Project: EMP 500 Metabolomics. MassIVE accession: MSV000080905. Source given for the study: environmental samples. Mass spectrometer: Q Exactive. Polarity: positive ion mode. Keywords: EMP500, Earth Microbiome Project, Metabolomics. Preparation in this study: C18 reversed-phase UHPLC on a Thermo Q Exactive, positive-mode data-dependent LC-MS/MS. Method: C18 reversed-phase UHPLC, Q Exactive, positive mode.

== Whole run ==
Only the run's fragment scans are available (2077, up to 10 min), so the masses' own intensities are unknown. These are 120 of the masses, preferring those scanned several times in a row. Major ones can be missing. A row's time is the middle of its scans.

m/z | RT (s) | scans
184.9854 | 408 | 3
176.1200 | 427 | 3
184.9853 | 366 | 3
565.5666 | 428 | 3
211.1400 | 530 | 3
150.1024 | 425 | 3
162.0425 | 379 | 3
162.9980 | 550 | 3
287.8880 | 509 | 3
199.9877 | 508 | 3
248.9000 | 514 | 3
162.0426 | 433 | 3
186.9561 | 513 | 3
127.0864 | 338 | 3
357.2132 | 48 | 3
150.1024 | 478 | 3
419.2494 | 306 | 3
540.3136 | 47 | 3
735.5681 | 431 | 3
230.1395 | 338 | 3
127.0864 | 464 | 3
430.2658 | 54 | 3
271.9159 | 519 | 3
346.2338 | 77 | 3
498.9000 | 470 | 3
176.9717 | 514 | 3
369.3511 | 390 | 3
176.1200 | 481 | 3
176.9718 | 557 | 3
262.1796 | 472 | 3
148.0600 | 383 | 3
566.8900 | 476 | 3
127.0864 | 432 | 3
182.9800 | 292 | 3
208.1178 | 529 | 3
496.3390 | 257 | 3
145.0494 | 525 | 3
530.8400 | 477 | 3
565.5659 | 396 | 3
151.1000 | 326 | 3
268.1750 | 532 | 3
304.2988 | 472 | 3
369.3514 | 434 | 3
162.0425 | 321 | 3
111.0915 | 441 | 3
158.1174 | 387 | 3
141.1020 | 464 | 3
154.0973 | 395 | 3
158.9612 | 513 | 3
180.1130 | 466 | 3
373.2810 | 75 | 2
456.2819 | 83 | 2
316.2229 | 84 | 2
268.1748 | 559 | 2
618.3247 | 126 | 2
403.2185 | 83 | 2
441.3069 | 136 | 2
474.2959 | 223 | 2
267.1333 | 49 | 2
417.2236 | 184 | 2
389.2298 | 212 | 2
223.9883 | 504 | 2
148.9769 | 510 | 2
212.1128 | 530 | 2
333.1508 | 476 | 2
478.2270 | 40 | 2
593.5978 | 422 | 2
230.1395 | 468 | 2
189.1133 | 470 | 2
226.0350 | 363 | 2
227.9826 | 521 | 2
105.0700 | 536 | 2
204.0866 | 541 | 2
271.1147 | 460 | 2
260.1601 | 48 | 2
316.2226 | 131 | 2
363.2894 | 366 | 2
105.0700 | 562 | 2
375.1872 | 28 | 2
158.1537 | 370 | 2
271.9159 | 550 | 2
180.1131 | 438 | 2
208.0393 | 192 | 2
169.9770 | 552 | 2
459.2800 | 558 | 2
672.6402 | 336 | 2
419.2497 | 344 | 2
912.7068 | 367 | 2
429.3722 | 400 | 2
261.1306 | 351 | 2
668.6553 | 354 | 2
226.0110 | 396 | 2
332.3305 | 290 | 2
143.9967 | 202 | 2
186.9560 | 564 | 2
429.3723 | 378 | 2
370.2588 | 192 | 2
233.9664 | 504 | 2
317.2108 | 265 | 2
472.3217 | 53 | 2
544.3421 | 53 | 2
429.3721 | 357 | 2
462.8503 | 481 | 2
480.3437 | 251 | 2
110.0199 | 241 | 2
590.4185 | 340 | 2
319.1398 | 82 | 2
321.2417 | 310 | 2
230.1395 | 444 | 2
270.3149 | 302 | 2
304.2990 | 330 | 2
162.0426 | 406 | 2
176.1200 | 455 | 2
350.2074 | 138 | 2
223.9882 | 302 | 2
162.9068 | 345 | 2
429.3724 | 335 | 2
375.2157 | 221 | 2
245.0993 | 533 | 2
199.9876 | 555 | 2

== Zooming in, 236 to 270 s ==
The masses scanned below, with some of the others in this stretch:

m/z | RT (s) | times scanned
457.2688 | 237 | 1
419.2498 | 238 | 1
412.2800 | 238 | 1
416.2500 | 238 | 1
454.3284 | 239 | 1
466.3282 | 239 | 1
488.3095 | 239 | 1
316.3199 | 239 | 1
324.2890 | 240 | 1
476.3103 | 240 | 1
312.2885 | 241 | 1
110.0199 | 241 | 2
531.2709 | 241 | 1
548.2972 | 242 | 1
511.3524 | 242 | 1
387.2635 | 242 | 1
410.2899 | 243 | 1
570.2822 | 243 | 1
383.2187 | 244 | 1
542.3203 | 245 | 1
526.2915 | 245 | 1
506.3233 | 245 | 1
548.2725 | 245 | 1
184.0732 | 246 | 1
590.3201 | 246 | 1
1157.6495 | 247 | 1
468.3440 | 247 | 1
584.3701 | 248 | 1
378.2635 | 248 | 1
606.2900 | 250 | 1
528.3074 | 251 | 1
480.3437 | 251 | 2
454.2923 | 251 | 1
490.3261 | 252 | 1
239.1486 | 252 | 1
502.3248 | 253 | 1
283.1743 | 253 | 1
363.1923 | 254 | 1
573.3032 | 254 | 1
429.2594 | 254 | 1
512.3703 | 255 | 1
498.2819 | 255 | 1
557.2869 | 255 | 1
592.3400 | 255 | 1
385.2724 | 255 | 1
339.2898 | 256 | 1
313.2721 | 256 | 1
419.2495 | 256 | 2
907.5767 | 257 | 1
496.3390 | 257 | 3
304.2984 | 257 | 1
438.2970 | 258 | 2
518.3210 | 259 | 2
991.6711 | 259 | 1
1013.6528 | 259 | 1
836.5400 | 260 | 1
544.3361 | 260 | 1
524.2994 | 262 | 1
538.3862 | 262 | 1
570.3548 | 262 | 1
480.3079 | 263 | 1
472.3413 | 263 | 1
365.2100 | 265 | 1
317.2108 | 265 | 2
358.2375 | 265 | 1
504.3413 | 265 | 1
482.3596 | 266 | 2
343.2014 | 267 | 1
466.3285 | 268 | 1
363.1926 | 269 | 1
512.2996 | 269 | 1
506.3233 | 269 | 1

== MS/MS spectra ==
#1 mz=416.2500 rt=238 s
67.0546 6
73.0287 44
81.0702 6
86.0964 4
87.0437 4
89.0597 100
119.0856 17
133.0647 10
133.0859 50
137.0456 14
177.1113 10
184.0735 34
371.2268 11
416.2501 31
Low-mass fragments fit 137.0456 C5H5N4O+, 133.0859 C6H13O3+, 119.0856 C9H11+, 89.0597 C4H9O2+, 81.0702 C6H9+, 73.0287 C3H5O2+, 67.0546 C5H7+. Possible markers: 133.0859 (polyethylene glycol unit), 89.0597 (polyethylene glycol unit). Ranked ion formulas (unconfirmed): C18H34N5O6+, score 0.14.

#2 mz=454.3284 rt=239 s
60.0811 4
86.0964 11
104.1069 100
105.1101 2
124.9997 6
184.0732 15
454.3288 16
Likely the lipid LPC O-14:0 (C22H48NO6P, [M+H]+). (p = 0.81).
Annotated peaks: 60.0811: C3H10N+; 86.0964: C5H12N+; 104.1069: C5H14NO+; 124.9997: C2H6O4P+; 184.0732: C5H15NO4P+; 454.3288: precursor

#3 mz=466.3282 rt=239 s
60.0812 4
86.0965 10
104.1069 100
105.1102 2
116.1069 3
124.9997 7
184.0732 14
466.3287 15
Tentatively the lipid LPC O-15:1 (C23H48NO6P, [M+H]+). (p = 0.67).
Annotated peaks: 60.0812: C3H10N+; 86.0965: C5H12N+; 104.1069: C5H14NO+; 124.9997: C2H6O4P+; 184.0732: C5H15NO4P+; 466.3287: precursor

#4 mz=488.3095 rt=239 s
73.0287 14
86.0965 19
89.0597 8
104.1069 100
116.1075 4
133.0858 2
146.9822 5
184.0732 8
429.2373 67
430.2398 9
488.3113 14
Comes out with scan 3, and the two masses fit one molecule, C23H48NO6P, as [M+H]+ there and [M+Na]+ here. So this ion is probably C23H48NNaO6P+.
Annotated peaks: 73.0287: C3H5O2+; 86.0965: C5H12N+; 104.1069: C5H14NO+; 146.9822: C2H5NaO4P+; 429.2373: C20H39NaO6P+ loss of C3H9N; 488.3113: precursor

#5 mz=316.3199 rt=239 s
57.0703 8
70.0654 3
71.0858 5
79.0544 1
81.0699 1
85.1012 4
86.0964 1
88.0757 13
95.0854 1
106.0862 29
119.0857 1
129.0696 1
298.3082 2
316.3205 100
Ion formula C19H42NO2+; adduct and structure open. (p = 1.00).
Annotated peaks: 57.0703: C4H9+; 71.0858: C5H11+; 85.1012: C6H13+; 316.3205: precursor

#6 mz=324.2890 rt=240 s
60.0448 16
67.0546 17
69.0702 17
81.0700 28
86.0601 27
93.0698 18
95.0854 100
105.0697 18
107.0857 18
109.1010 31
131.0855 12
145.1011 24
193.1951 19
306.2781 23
Tentatively the lipid SPB 20:3;O2 (C20H37NO2, [M+H]+). (p = 0.53).
Annotated peaks: 60.0448: C2H6NO+; 67.0546: C5H7+; 69.0702: C5H9+; 81.0700: C6H9+; 86.0601: C4H8NO+; 93.0698: C7H9+; 95.0854: C7H11+; 105.0697: C8H9+; 107.0857: C8H11+; 109.1010: C8H13+; 131.0855: C10H11+; 145.1011: C11H13+; 193.1951: C14H25+; 306.2781: C20H36NO+ loss of H2O

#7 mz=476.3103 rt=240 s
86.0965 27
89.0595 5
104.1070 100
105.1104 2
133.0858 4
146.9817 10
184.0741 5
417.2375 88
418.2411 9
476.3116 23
Comes out with scan 2, and the two masses fit one molecule, C22H48NO6P, as [M+H]+ there and [M+Na]+ here. Likely the lipid LPC O-14:0 (C22H48NO6P, [M+Na]+). (p = 0.83).
Annotated peaks: 86.0965: C5H12N+; 104.1070: C5H14NO+; 146.9817: C2H5NaO4P+; 417.2375: C19H39NaO6P+ loss of C3H9N; 476.3116: precursor

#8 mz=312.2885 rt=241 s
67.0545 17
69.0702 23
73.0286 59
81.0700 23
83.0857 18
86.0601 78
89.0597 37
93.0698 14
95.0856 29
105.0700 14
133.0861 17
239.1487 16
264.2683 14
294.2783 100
Tentatively the lipid SPB 19:2;O2 (C19H37NO2, [M+H]+). (p = 0.85).
Annotated peaks: 67.0545: C5H7+; 69.0702: C5H9+; 73.0286: C3H5O2+; 81.0700: C6H9+; 83.0857: C6H11+; 86.0601: C4H8NO+; 93.0698: C7H9+; 95.0856: C7H11+; 105.0700: C8H9+; 264.2683: C18H34N+ loss of CH4O2; 294.2783: C19H36NO+ loss of H2O

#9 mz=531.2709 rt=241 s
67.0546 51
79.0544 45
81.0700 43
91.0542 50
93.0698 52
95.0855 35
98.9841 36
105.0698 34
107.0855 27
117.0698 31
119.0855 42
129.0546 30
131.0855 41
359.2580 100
Tentatively the lipid LPG 20:5 (C26H43O9P, [M+H]+). (p = 0.58).
Annotated peaks: 67.0546: C5H7+; 79.0544: C6H7+; 81.0700: C6H9+; 91.0542: C7H7+; 93.0698: C7H9+; 95.0855: C7H11+; 98.9841: H4O4P+; 105.0698: C8H9+; 107.0855: C8H11+; 117.0698: C9H9+; 119.0855: C9H11+; 129.0546: C6H9O3+; 131.0855: C10H11+; 359.2580: C23H35O3+

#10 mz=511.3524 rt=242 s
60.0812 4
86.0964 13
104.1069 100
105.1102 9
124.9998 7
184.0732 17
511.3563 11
Low-mass fragments fit 104.1069 C5H14NO+, 86.0964 C5H12N+. Possible markers: 104.1069 (choline).

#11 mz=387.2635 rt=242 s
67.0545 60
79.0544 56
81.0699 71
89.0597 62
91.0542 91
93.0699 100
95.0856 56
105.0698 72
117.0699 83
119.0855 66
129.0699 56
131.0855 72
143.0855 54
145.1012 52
Low-mass fragments fit 145.1012 C11H13+, 143.0855 C11H11+, 131.0855 C10H11+, 129.0699 C10H9+, 119.0855 C9H11+, 117.0699 C9H9+, 105.0698 C8H9+, 95.0856 C7H11+, 93.0699 C7H9+, 91.0542 C7H7+, 89.0597 C4H9O2+, 81.0699 C6H9+, 79.0544 C6H7+, 67.0545 C5H7+. Possible markers: 91.0542 (benzyl or tropylium), 89.0597 (polyethylene glycol unit).

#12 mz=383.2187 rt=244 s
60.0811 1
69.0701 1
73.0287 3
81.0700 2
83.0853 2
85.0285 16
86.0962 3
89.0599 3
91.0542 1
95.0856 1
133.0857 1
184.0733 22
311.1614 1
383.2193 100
Low-mass fragments fit 133.0857 C6H13O3+, 95.0856 C7H11+, 91.0542 C7H7+, 89.0599 C4H9O2+, 86.0962 C5H12N+, 85.0285 C4H5O2+, 83.0853 C6H11+, 81.0700 C6H9+, 73.0287 C3H5O2+, 69.0701 C5H9+, 60.0811 C3H10N+. Possible markers: 85.0285 (the acylcarnitine marker).

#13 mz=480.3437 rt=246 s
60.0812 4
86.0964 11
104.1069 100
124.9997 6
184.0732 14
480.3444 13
Ion formula C24H51NO6P+; adduct and structure open. (p = 1.00).
Annotated peaks: 86.0964: C5H12N+; 104.1069: C5H14NO+; 124.9997: C2H6O4P+; 184.0732: C5H15NO4P+; 480.3444: precursor

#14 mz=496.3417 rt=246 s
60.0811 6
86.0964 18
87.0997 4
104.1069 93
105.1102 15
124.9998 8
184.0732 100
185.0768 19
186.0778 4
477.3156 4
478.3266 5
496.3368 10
Lipid: LPC 16:0 (C24H50NO7P, [M+H]+).
Annotated peaks: 60.0811: C3H10N+; 86.0964: C5H12N+; 104.1069: C5H14NO+; 124.9998: C2H6O4P+; 184.0732: C5H15NO4P+; 496.3368: precursor

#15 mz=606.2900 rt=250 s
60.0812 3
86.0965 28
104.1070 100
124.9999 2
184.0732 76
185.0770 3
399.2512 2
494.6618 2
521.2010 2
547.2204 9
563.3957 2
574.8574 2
Low-mass fragments fit 104.1070 C5H14NO+, 86.0965 C5H12N+. Possible markers: 104.1070 (choline).

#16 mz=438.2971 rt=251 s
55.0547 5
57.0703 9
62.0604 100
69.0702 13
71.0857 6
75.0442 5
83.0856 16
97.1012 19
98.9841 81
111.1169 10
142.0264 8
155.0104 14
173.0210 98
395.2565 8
C21H45NO6P+; most likely C21H44NO6P as [M+H]+. No structure assigned. (p = 0.99).
Annotated peaks: 55.0547: C4H7+; 57.0703: C4H9+; 62.0604: C2H8NO+; 69.0702: C5H9+; 71.0857: C5H11+; 75.0442: C3H7O2+; 83.0856: C6H11+; 97.1012: C7H13+; 98.9841: H4O4P+; 111.1169: C8H15+; 142.0264: C2H9NO4P+; 155.0104: C3H8O5P+; 173.0210: C3H10O6P+; 395.2565: C19H40O6P+ loss of C2H5N

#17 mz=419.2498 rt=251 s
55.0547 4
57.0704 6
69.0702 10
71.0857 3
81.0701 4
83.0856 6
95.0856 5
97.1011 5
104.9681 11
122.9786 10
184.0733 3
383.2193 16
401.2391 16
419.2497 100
Precursor loses H2O to 401.2391. Low-mass fragments fit 97.1011 C7H13+, 95.0856 C7H11+, 83.0856 C6H11+, 81.0701 C6H9+, 71.0857 C5H11+, 69.0702 C5H9+, 57.0704 C4H9+, 55.0547 C4H7+.

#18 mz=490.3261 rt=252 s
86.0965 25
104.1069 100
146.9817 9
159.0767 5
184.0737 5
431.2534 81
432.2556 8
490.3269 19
Likely the lipid LPC O-15:0 (C23H50NO6P, [M+Na]+). (p = 0.72).
Annotated peaks: 86.0965: C5H12N+; 104.1069: C5H14NO+; 146.9817: C2H5NaO4P+; 431.2534: C20H41NaO6P+ loss of C3H9N; 490.3269: precursor

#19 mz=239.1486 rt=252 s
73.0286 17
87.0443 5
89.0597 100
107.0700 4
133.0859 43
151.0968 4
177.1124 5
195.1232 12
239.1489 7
Ion formula C10H23O6+; adduct and structure open. Possibly formed in the source. (p = 1.00).
Annotated peaks: 73.0286: C3H5O2+; 87.0443: C4H7O2+; 89.0597: C4H9O2+; 133.0859: C6H13O3+; 177.1124: C8H17O4+ loss of C2H6O2; 195.1232: C8H19O5+ loss of C2H4O; 239.1489: precursor

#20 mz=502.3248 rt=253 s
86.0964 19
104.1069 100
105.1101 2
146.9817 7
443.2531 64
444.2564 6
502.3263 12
C24H50NNaO6P+; most likely C24H50NO6P as [M+Na]+. No structure assigned. (p = 1.00). Likely class: Glycerophospholipids.
Annotated peaks: 86.0964: C5H12N+; 104.1069: C5H14NO+; 146.9817: C2H5NaO4P+; 443.2531: C21H41NaO6P+ loss of C3H9N; 502.3263: precursor

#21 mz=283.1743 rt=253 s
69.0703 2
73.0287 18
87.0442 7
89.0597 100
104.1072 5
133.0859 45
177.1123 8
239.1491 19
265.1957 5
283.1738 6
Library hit: Hexaethylene glycol; C12H26O7; [M+H]+; O(CCOCCOCCO)CCOCCOCCO.
Annotated peaks: 87.0442: C4H7O2+; 89.0597: C4H9O2+; 133.0859: C6H13O3+; 177.1123: C8H17O4+; 239.1491: C10H23O6+ loss of C2H4O; 283.1738: precursor

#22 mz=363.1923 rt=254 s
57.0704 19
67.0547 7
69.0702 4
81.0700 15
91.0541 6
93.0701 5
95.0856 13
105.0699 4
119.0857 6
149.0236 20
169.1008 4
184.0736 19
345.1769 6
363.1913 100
Ranked ion formulas (unconfirmed): C17H32O6P+, score 0.62. The first would be C17H31O6P as [M+H]+. Assuming C17H32O6P+: assigned product ions: 169.1008 C13H13+, 149.0236 C8H5O3+, 119.0857 C9H11+, 105.0699 C8H9+, 95.0856 C7H11+, 93.0701 C7H9+, 91.0541 C7H7+, 81.0700 C6H9+, 69.0702 C5H9+, 67.0547 C5H7+, 57.0704 C4H9+. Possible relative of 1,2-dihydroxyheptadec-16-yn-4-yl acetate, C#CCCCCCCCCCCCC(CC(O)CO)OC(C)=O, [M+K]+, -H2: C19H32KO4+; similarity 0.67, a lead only.

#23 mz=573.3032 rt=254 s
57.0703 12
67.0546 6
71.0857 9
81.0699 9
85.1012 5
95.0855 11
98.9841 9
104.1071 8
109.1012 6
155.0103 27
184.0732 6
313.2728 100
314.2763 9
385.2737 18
Likely the lipid LPI 16:0 (C25H49O12P, [M+H]+). (p = 0.76).
Annotated peaks: 57.0703: C4H9+; 67.0546: C5H7+; 71.0857: C5H11+; 81.0699: C6H9+; 85.1012: C6H13+; 95.0855: C7H11+; 98.9841: H4O4P+; 109.1012: C8H13+; 155.0103: C3H8O5P+; 313.2728: C19H37O3+

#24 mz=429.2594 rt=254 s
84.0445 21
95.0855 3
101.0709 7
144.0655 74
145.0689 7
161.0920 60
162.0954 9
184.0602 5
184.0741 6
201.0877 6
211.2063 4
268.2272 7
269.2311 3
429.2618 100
Ion formula probably C24H38NaO5+. Another ion of the same compound would help confirm this. Some main peaks are unassigned, so the spectrum may be mixed.

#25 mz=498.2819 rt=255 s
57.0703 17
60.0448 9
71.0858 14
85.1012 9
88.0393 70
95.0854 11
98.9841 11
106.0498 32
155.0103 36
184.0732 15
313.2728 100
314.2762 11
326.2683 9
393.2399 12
Tentatively the lipid LPS 16:0 (C22H44NO9P, [M+H]+). (p = 0.61).
Annotated peaks: 57.0703: C4H9+; 60.0448: C2H6NO+; 71.0858: C5H11+; 85.1012: C6H13+; 88.0393: C3H6NO2+; 95.0854: C7H11+; 98.9841: H4O4P+; 106.0498: C3H8NO3+; 155.0103: C3H8O5P+; 184.0732: C5H15NO4P+; 313.2728: C19H37O3+; 326.2683: C19H36NO3+; 393.2399: C19H38O6P+

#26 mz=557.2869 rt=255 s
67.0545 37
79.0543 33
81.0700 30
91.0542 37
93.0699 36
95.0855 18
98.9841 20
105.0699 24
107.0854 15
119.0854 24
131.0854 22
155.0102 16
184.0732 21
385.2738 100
Tentatively the lipid LPG 22:6 (C28H45O9P, [M+H]+). (p = 0.64).
Annotated peaks: 67.0545: C5H7+; 79.0543: C6H7+; 81.0700: C6H9+; 91.0542: C7H7+; 93.0699: C7H9+; 95.0855: C7H11+; 98.9841: H4O4P+; 105.0699: C8H9+; 107.0854: C8H11+; 119.0854: C9H11+; 131.0854: C10H11+; 155.0102: C3H8O5P+; 385.2738: C25H37O3+

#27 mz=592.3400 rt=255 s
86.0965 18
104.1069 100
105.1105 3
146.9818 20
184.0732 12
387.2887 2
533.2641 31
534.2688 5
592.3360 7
Tentatively the lipid LPC 22:5 (C30H52NO7P, [M+Na]+). (p = 0.57).
Annotated peaks: 86.0965: C5H12N+; 104.1069: C5H14NO+; 146.9818: C2H5NaO4P+; 533.2641: C27H43NaO7P+ loss of C3H9N; 592.3360: precursor

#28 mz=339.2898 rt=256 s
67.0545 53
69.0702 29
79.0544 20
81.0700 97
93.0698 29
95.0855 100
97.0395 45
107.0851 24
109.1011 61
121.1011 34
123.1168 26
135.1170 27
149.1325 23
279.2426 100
Ion formula C21H39O3+; adduct and structure open. Possibly formed in the source. (p = 1.00).
Annotated peaks: 67.0545: C5H7+; 69.0702: C5H9+; 79.0544: C6H7+; 81.0700: C6H9+; 93.0698: C7H9+; 95.0855: C7H11+; 107.0851: C8H11+; 109.1011: C8H13+; 121.1011: C9H13+; 123.1168: C9H15+; 135.1170: C10H15+; 149.1325: C11H17+

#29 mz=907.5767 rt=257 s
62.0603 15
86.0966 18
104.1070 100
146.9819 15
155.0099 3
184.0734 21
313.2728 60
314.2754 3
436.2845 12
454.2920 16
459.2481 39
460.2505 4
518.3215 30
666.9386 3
Tentatively the lipid LPE 16:0 (C21H44NO7P, [2M+H]+). Another ion of the same compound would help confirm this. (p = 0.55).
Annotated peaks: 62.0603: C2H8NO+; 86.0966: C5H12N+; 104.1070: C5H14NO+; 184.0734: C5H15NO4P+; 313.2728: C19H37O3+; 436.2845: C28H38NO3+; 454.2920: C21H45NO7P+

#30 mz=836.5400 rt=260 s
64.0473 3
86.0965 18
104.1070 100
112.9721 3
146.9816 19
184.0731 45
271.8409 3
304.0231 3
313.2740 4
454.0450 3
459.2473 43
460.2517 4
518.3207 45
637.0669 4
Low-mass fragments fit 104.1070 C5H14NO+, 86.0965 C5H12N+. Possible markers: 104.1070 (choline).

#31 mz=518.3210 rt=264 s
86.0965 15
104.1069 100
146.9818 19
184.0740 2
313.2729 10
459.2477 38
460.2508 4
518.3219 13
This mass peaks at the same time as that of scan 14, and the two masses fit one molecule, C24H50NO7P, as [M+H]+ there and [M+Na]+ here. LPC 16:0, C24H50NO7P, [M+Na]+ (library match).
Annotated peaks: 86.0965: C5H12N+; 104.1069: C5H14NO+; 146.9818: C2H5NaO4P+; 313.2729: C19H37O3+; 459.2477: C21H41NaO7P+ loss of C3H9N; 518.3219: precursor

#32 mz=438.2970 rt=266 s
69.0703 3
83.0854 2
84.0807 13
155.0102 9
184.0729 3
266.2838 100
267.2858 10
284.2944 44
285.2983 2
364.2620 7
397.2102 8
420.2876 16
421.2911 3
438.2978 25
C21H44NO6P, seen as [M+H]+: LPE O-16:1.
Annotated peaks: 83.0854: C6H11+; 84.0807: C5H10N+; 155.0102: C3H8O5P+; 266.2838: C18H36N+; 284.2944: C18H38NO+; 364.2620: C18H39NO4P+ loss of C3H6O2; 420.2876: C21H43NO5P+ loss of H2O; 438.2978: precursor

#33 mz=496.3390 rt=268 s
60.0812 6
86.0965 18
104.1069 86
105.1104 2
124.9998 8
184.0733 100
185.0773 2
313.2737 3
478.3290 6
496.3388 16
Lipid: LPC 16:0 (C24H50NO7P, [M+H]+). Branching and the place of the chain on the backbone are not determined.
Annotated peaks: 60.0812: C3H10N+; 86.0965: C5H12N+; 104.1069: C5H14NO+; 124.9998: C2H6O4P+; 184.0733: C5H15NO4P+; 478.3290: C24H49NO6P+ loss of H2O; 496.3388: precursor

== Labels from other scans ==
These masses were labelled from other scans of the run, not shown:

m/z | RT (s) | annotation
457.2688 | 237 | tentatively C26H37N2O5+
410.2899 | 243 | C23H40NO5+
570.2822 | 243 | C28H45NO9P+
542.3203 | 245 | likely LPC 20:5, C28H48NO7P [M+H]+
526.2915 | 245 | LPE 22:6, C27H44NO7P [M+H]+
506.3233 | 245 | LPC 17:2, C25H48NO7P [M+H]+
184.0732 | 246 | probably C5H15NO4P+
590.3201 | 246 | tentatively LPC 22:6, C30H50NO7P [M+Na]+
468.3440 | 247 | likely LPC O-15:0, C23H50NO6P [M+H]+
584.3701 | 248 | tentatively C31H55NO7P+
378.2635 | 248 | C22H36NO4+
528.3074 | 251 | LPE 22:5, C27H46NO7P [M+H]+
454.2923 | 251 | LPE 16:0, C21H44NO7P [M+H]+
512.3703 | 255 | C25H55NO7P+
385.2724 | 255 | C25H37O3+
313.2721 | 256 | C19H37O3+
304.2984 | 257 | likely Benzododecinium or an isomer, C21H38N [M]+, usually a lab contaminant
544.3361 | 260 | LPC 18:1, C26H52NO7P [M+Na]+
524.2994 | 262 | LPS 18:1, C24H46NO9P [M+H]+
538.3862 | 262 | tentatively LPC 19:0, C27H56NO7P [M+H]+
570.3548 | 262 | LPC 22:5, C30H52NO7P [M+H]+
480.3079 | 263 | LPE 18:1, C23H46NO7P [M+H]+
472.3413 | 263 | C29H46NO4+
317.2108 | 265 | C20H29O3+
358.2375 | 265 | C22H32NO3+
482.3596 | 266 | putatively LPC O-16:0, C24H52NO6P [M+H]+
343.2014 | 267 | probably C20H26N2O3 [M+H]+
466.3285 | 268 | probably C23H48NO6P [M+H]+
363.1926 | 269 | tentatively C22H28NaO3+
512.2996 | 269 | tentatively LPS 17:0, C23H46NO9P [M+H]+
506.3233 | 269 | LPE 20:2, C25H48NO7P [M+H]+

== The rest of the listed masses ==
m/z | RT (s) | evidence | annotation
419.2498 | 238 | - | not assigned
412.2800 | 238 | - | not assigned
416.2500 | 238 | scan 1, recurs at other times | not assigned (perhaps background, or a peak's tail)
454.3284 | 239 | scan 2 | likely LPC O-14:0, C22H48NO6P [M+H]+
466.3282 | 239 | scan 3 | tentatively LPC O-15:1, C23H48NO6P [M+H]+
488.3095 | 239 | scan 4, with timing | probably [M+Na]+ of the molecule that gives 466.3282 (tentatively LPC O-15:1)
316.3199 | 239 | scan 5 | C19H42NO2+
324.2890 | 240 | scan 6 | tentatively SPB 20:3;O2, C20H37NO2 [M+H]+
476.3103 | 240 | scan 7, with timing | probably [M+Na]+ of the molecule that gives 454.3284 (likely LPC O-14:0)
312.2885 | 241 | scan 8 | tentatively SPB 19:2;O2, C19H37NO2 [M+H]+
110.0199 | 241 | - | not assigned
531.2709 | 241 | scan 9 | tentatively LPG 20:5, C26H43O9P [M+H]+
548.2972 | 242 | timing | probably [M+NH4]+ of the molecule that gives 531.2709 (tentatively LPG 20:5)
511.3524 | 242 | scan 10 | not assigned
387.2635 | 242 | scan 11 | not assigned
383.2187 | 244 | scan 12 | not assigned
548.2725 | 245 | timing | probably [M+Na]+ of the molecule that gives 526.2915 (LPE 22:6)
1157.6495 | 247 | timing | probably [2M+Na]+ of the molecule that gives 590.3201 (tentatively LPC 22:6)
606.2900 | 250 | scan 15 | not assigned
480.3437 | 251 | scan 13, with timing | probably [M+H]+ of the molecule that gives 502.3248 (C24H50NO6P)
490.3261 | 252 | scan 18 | likely LPC O-15:0, C23H50NO6P [M+Na]+
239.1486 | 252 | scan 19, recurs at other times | C10H23O6+ (perhaps background, or a peak's tail)
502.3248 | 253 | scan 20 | probably C24H50NO6P [M+Na]+
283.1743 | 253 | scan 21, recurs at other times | putatively Hexaethylene glycol, C12H26O7 [M+H]+, usually a lab contaminant (perhaps background, or a peak's tail)
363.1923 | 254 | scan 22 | not assigned
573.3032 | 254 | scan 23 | likely LPI 16:0, C25H49O12P [M+H]+
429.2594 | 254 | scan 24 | tentatively C24H38NaO5+ (the spectrum may be mixed)
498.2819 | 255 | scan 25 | tentatively LPS 16:0, C22H44NO9P [M+H]+
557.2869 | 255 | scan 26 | tentatively LPG 22:6, C28H45O9P [M+H]+
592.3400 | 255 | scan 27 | tentatively LPC 22:5, C30H52NO7P [M+Na]+
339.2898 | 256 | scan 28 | C21H39O3+
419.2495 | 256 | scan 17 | not assigned
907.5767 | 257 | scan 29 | tentatively LPE 16:0, C21H44NO7P [2M+H]+
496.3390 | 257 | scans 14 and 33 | LPC 16:0, C24H50NO7P [M+H]+
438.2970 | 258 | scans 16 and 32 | putatively LPE O-16:1, C21H44NO6P [M+H]+
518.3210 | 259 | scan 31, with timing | probably [M+Na]+ of the molecule that gives 496.3390 (LPC 16:0)
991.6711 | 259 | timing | probably [2M+H]+ of the molecule that gives 496.3390 (LPC 16:0)
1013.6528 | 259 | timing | probably [2M+Na]+ of the molecule that gives 496.3390 (LPC 16:0)
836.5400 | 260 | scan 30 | not assigned
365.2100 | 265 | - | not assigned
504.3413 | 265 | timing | probably [M+Na]+ of the molecule that gives 482.3596 (putatively LPC O-16:0)

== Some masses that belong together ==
- At 239 s, 2 masses probably come from one molecule, likely LPC O-14:0 (C22H48NO6P): 454.3284 [M+H]+ and 476.3103 [M+Na]+.
- At 239 s, 2 masses probably come from one molecule, tentatively LPC O-15:1 (C23H48NO6P): 466.3282 [M+H]+ and 488.3095 [M+Na]+.
- At 241 s, 2 masses probably come from one molecule, tentatively LPG 20:5 (C26H43O9P): 531.2709 [M+H]+ and 548.2972 [M+NH4]+.
- At 245 s, 2 masses probably come from one molecule, LPE 22:6 (C27H44NO7P): 526.2915 [M+H]+ and 548.2725 [M+Na]+.
- At 246 s, 2 masses probably come from one molecule, tentatively LPC 22:6 (C30H50NO7P): 590.3201 [M+Na]+ and 1157.6495 [2M+Na]+.
- At 253 s, 2 masses probably come from one molecule, C24H50NO6P: 502.3248 [M+Na]+ and 480.3437 [M+H]+.
- At 257 s, 4 masses probably come from one molecule, LPC 16:0 (C24H50NO7P): 496.3390 [M+H]+, 518.3210 [M+Na]+, 991.6711 [2M+H]+ and 1013.6528 [2M+Na]+.
- At 266 s, 2 masses probably come from one molecule, putatively LPC O-16:0 (C24H52NO6P): 482.3596 [M+H]+ and 504.3413 [M+Na]+.